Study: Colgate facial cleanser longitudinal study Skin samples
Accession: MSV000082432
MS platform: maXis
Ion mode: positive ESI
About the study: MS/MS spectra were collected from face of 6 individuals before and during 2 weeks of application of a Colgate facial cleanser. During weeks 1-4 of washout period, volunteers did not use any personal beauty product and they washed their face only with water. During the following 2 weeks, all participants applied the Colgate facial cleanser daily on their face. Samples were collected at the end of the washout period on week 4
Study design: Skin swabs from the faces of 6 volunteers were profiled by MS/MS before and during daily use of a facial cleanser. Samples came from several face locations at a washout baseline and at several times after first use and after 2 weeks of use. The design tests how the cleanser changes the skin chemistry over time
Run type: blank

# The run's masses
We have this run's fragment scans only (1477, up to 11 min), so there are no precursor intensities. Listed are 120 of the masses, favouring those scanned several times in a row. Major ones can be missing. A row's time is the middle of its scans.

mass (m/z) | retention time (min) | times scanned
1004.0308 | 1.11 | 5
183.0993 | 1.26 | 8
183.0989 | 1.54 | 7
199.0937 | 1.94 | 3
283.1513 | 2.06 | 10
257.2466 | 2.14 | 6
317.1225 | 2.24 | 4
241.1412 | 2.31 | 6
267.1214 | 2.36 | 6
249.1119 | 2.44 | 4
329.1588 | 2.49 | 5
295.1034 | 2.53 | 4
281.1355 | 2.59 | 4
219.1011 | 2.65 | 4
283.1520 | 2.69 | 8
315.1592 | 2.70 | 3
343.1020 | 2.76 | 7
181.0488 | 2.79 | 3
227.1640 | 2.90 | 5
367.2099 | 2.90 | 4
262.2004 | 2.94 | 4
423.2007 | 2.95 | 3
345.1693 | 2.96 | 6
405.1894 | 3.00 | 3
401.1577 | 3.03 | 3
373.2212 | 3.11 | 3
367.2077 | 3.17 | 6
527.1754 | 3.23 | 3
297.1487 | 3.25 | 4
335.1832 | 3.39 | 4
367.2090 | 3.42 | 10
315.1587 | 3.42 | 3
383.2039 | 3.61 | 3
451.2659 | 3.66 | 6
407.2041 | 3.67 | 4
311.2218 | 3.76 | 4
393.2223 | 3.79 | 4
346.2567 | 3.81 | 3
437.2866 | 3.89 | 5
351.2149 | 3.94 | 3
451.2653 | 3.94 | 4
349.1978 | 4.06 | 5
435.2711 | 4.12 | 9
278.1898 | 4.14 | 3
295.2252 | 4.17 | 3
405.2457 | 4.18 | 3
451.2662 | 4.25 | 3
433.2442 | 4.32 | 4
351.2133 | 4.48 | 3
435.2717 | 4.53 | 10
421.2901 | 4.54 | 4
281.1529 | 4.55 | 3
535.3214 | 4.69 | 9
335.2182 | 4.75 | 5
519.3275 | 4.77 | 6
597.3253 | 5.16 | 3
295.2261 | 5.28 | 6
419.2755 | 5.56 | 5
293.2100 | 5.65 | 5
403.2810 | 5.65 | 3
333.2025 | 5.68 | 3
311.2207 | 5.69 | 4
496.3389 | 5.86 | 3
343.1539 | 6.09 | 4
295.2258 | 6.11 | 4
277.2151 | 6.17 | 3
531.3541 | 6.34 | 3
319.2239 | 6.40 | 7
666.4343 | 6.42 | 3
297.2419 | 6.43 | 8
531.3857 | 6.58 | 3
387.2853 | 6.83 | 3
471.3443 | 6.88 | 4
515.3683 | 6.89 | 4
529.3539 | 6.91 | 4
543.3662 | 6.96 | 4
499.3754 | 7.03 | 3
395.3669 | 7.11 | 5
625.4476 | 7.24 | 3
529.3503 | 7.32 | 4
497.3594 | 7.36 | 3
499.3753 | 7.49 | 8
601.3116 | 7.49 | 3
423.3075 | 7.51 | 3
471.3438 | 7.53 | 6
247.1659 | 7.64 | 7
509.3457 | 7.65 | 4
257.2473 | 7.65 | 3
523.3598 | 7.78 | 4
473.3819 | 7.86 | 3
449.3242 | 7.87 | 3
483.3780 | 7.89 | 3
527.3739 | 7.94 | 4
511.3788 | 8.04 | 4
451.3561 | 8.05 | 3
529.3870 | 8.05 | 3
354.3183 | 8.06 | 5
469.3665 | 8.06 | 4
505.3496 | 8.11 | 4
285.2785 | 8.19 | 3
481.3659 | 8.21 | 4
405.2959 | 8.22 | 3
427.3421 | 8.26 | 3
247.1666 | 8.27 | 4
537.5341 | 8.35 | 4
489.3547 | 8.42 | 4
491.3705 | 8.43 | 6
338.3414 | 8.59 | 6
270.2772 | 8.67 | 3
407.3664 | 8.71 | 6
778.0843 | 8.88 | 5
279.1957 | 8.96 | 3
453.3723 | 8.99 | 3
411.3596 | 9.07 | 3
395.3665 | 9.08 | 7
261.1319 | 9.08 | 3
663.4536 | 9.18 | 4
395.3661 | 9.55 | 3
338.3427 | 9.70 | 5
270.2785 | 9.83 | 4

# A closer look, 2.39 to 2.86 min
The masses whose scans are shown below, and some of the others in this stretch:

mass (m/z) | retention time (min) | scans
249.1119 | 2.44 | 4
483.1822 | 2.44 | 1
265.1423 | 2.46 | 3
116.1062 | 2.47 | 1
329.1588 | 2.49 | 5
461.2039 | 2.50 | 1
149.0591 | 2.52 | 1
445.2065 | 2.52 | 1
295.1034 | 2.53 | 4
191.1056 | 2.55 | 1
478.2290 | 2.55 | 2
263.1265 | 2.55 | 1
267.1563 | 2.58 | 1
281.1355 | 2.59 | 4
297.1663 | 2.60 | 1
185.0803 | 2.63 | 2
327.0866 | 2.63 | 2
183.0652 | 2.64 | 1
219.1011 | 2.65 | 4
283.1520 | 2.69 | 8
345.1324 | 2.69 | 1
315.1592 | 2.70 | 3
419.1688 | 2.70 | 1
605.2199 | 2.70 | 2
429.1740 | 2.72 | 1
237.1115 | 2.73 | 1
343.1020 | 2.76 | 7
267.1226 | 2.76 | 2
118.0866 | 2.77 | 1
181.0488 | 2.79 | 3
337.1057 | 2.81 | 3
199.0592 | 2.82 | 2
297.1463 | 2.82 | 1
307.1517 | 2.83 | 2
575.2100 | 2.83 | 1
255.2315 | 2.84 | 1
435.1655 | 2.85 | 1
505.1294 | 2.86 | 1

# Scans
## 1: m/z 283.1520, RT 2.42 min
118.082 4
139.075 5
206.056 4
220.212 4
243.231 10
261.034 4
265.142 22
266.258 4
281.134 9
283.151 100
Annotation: Neutral losses: H2O to 265.142. No formula scored well. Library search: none.

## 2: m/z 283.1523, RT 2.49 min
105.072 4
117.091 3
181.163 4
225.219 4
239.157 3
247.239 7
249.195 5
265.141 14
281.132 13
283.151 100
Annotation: Ion formula probably C15H23O5+. A better scan would help confirm this.

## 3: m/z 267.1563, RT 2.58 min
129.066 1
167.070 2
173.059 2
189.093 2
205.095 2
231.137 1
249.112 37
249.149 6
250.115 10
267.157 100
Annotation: Ion formula C13H24NaO4+; adduct and structure open.

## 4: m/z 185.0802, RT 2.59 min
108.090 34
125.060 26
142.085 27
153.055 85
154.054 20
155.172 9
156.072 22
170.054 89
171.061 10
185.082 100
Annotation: Neutral losses: CH4O to 153.055, C2H4O2 to 125.060. Low-mass fragments fit 125.060 C7H9O2+. No formula scored well. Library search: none.

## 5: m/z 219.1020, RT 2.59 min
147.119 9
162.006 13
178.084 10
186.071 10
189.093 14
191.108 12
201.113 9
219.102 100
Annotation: Ion formula C13H15O3+; adduct and structure open. A better scan would help confirm this.

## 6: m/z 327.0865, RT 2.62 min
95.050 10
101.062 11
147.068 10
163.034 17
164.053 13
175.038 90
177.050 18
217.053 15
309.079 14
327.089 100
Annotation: No formula scored well. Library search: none.

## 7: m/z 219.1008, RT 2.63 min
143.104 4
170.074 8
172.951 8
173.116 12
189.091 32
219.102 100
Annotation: Likely formula C13H14O3 ([M+H]+, ion C13H15O3+). (p = 0.78).
Peak formulas, by exact mass: 219.102 = C13H15O3+ (precursor); 189.091 = C12H13O2+ (loss of CH2O)
Possible structures for C13H14O3 [M+H]+ (probability): Cc1c2c(c(CC=O)c3c1OCC3)OCC2: 0.09; Cc1ccc2cc1C(C1CO1)OC2C1CO1: 0.04; other: 0.87

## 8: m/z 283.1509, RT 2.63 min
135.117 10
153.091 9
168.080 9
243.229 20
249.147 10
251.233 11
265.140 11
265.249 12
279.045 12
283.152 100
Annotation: Ion formula probably C15H23O5+. A better scan would help confirm this.

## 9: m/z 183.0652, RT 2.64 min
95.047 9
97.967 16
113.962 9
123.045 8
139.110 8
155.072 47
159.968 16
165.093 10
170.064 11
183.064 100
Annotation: Ion formula C9H11O4+; adduct and structure open. A better scan would help confirm this.

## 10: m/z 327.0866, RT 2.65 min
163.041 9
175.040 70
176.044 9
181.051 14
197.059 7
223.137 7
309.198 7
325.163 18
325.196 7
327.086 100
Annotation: Ion formula probably C18H15O6+.

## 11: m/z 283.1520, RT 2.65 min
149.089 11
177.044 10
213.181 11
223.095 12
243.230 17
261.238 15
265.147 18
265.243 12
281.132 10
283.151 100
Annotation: Ion formula probably C15H23O5+. A better scan would help confirm this.

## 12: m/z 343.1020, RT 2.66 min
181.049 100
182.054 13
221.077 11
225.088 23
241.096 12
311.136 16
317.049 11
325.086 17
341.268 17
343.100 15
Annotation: Ion formula probably C15H19O9+. A better scan would help confirm this. Some main peaks are unassigned, so the spectrum may be mixed.

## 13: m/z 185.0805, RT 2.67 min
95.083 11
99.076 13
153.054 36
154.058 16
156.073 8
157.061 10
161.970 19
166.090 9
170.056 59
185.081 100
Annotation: Likely formula C9H12O4 ([M+H]+, ion C9H13O4+).

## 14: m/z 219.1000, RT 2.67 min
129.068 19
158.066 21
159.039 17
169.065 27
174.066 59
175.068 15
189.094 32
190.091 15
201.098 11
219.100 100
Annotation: Ion formula probably C13H15O3+. A better scan would help confirm this.

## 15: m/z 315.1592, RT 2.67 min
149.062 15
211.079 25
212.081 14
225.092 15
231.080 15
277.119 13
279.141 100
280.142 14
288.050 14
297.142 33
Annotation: Likely formula C19H22O4 ([M+H]+, ion C19H23O4+). Some main peaks are unassigned, so the spectrum may be mixed.

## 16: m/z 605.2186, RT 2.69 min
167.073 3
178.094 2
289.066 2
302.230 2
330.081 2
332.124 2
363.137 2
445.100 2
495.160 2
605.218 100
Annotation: Ion formula probably C28H38NaO13+. A better scan would help confirm this. (p = 0.84).
Peak formulas, by exact mass: 605.218 = C28H38NaO13+ (precursor); 445.100 = C18H21O13+

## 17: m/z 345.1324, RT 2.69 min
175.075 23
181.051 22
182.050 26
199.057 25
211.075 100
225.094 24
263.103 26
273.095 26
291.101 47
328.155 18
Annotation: Likely formula C19H20O6 ([M+H]+, ion C19H21O6+). Some main peaks are unassigned, so the spectrum may be mixed.

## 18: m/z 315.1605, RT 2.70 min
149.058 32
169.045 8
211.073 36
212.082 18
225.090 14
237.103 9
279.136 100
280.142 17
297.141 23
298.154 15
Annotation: Likely formula C19H22O4 ([M+H]+, ion C19H23O4+). A better scan would help confirm this. (p = 0.77).
Peak formulas, by exact mass: 279.136 = C19H19O2+ (loss of 2 H2O); 225.090 = C15H13O2+ (loss of C4H10O2)

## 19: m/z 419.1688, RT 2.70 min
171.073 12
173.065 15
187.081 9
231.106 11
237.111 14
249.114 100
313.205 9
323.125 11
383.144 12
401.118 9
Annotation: Likely formula C22H26O8 ([M+H]+, ion C22H27O8+). (p = 0.72).
Peak formulas, by exact mass: 323.125 = C20H19O4+; 249.114 = C14H17O4+; 237.111 = C13H17O4+
Possible structures for C22H26O8 [M+H]+ (probability): COc1cc2c(c(OC)c1O)C1c3c(cc(OC)c(O)c3OC)OCC(C2)C1CO: 0.11; COc1cc2c(c(OC)c1O)OCC1Cc3cc(OC)c(O)c(OC)c3C2C1CO: 0.04; other: 0.85

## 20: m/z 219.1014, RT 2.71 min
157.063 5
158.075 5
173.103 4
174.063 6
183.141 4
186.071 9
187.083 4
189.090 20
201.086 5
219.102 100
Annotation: Ion formula probably C13H15O3+.

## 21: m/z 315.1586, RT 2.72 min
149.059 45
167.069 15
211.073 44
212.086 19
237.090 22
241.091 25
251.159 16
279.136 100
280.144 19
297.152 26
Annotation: Likely formula C19H22O4 ([M+H]+, ion C19H23O4+). (p = 0.83).
Peak formulas, by exact mass: 279.136 = C19H19O2+ (loss of 2 H2O); 237.090 = C16H13O2+; 167.069 = C9H11O3+; 149.059 = C9H9O2+

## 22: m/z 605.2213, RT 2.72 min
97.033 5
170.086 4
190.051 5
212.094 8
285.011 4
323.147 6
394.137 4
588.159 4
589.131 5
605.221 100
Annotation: Ion formula probably C28H38NaO13+. A better scan would help confirm this. (p = 0.84)

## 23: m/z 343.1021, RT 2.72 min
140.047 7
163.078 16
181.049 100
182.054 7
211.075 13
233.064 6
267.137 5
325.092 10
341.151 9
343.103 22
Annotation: Likely formula C15H18O9 ([M+H]+, ion C15H19O9+). (p = 0.83).
Peak formulas, by exact mass: 343.103 = C15H19O9+ (precursor); 325.092 = C15H17O8+ (loss of H2O); 233.064 = C9H13O7+; 211.075 = C14H11O2+; 181.049 = C9H9O4+

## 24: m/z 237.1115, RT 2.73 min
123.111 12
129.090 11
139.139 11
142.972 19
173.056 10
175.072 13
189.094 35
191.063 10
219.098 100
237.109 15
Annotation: Ion formula C13H17O4+; adduct and structure open. A better scan would help confirm this.

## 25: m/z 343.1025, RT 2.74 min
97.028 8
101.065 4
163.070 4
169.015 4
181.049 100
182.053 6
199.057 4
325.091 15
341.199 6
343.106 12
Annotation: Likely formula C15H18O9 ([M+H]+, ion C15H19O9+). A better scan would help confirm this. (p = 0.78).
Peak formulas, by exact mass: 343.106 = C15H19O9+ (precursor); 325.091 = C15H17O8+ (loss of H2O); 181.049 = C9H9O4+; 97.028 = C5H5O2+

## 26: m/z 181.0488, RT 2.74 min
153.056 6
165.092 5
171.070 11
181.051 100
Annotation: Likely formula C9H8O4 ([M+H]+, ion C9H9O4+).

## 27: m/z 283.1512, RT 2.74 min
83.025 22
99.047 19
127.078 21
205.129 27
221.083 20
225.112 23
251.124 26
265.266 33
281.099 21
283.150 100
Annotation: Neutral losses: CH4O to 251.124. Low-mass fragments fit 83.025 C3H3N2O+. No formula scored well. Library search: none.

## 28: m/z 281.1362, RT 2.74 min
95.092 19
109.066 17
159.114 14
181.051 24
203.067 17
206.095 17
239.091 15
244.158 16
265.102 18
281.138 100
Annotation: Ion formula probably C15H21O5+. A better scan would help confirm this.

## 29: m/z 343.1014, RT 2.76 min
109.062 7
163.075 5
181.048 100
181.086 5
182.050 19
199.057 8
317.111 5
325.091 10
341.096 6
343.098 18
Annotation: Likely formula C15H18O9 ([M+H]+, ion C15H19O9+). A better scan would help confirm this. (p = 0.77).
Peak formulas, by exact mass: 325.091 = C15H17O8+ (loss of H2O); 181.086 = C10H13O3+; 181.048 = C9H9O4+; 163.075 = C10H11O2+

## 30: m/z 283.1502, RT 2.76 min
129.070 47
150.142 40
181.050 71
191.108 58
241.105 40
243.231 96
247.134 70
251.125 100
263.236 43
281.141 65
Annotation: Neutral losses: CH4O to 251.125. Low-mass fragments fit 129.070 C10H9+. No formula scored well. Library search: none.

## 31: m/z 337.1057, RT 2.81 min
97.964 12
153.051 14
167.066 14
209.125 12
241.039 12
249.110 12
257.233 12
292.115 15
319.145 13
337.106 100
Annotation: Ion formula probably C18H18NaO5+. This ion alone may not settle the call.

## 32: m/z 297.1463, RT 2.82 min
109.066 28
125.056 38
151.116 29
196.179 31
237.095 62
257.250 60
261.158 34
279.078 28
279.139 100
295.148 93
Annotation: Ion formula C19H21O3+; adduct and structure open. A better scan would help confirm this. Some main peaks are unassigned, so the spectrum may be mixed.

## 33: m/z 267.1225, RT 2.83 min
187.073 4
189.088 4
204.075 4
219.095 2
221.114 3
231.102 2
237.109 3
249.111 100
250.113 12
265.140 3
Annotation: Ion formula probably C14H19O5+. A better scan would help confirm this. (p = 0.76).
Peak formulas, by exact mass: 249.111 = C14H17O4+ (loss of H2O)

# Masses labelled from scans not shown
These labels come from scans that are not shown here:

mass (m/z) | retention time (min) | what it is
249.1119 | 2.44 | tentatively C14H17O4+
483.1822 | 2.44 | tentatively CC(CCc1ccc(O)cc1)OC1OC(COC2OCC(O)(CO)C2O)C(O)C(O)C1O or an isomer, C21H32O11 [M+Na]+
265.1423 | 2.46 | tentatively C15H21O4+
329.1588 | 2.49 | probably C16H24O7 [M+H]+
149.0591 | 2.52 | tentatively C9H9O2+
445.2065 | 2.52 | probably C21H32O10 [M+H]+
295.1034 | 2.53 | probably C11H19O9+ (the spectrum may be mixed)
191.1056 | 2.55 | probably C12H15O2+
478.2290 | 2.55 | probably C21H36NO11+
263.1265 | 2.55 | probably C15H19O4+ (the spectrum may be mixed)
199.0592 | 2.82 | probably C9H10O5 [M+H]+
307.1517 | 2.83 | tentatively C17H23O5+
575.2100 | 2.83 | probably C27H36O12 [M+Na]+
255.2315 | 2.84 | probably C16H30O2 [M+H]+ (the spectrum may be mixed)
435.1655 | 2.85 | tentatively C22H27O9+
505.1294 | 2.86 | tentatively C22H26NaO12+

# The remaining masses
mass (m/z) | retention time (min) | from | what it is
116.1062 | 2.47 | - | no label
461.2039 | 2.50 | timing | probably [M+H]+ of the molecule that gives 483.1822 (C21H32O11)
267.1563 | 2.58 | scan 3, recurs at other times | probably C13H24NaO4+ (perhaps background, or a peak's tail)
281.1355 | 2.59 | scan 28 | tentatively C15H21O5+
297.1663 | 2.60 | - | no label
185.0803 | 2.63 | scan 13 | probably C9H12O4 [M+H]+
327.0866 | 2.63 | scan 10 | tentatively C18H15O6+
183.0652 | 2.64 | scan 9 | probably C9H11O4+
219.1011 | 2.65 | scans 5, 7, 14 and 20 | probably C13H14O3 [M+H]+
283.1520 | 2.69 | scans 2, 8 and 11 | tentatively C15H23O5+
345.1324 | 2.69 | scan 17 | probably C19H20O6 [M+H]+ (the spectrum may be mixed)
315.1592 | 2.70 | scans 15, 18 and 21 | probably C19H22O4 [M+H]+ (the spectrum may be mixed)
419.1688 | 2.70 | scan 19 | probably C22H26O8 [M+H]+
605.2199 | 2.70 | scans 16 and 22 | tentatively C28H38NaO13+
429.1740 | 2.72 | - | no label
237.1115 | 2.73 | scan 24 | probably C13H17O4+
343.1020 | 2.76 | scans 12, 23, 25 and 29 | probably C15H18O9 [M+H]+
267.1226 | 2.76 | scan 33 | tentatively C14H19O5+
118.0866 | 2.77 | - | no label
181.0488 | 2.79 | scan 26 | probably C9H8O4 [M+H]+
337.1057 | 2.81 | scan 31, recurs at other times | tentatively C18H18NaO5+ (perhaps background, or a peak's tail)
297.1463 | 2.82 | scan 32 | probably C19H21O3+ (the spectrum may be mixed)

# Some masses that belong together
- At 2.44 min, 2 masses probably come from one molecule, tentatively CC(CCc1ccc(O)cc1)OC1OC(COC2OCC(O)(CO)C2O)C(O)C(O)C1O or an isomer (C21H32O11): 483.1822 [M+Na]+ and 461.2039 [M+H]+.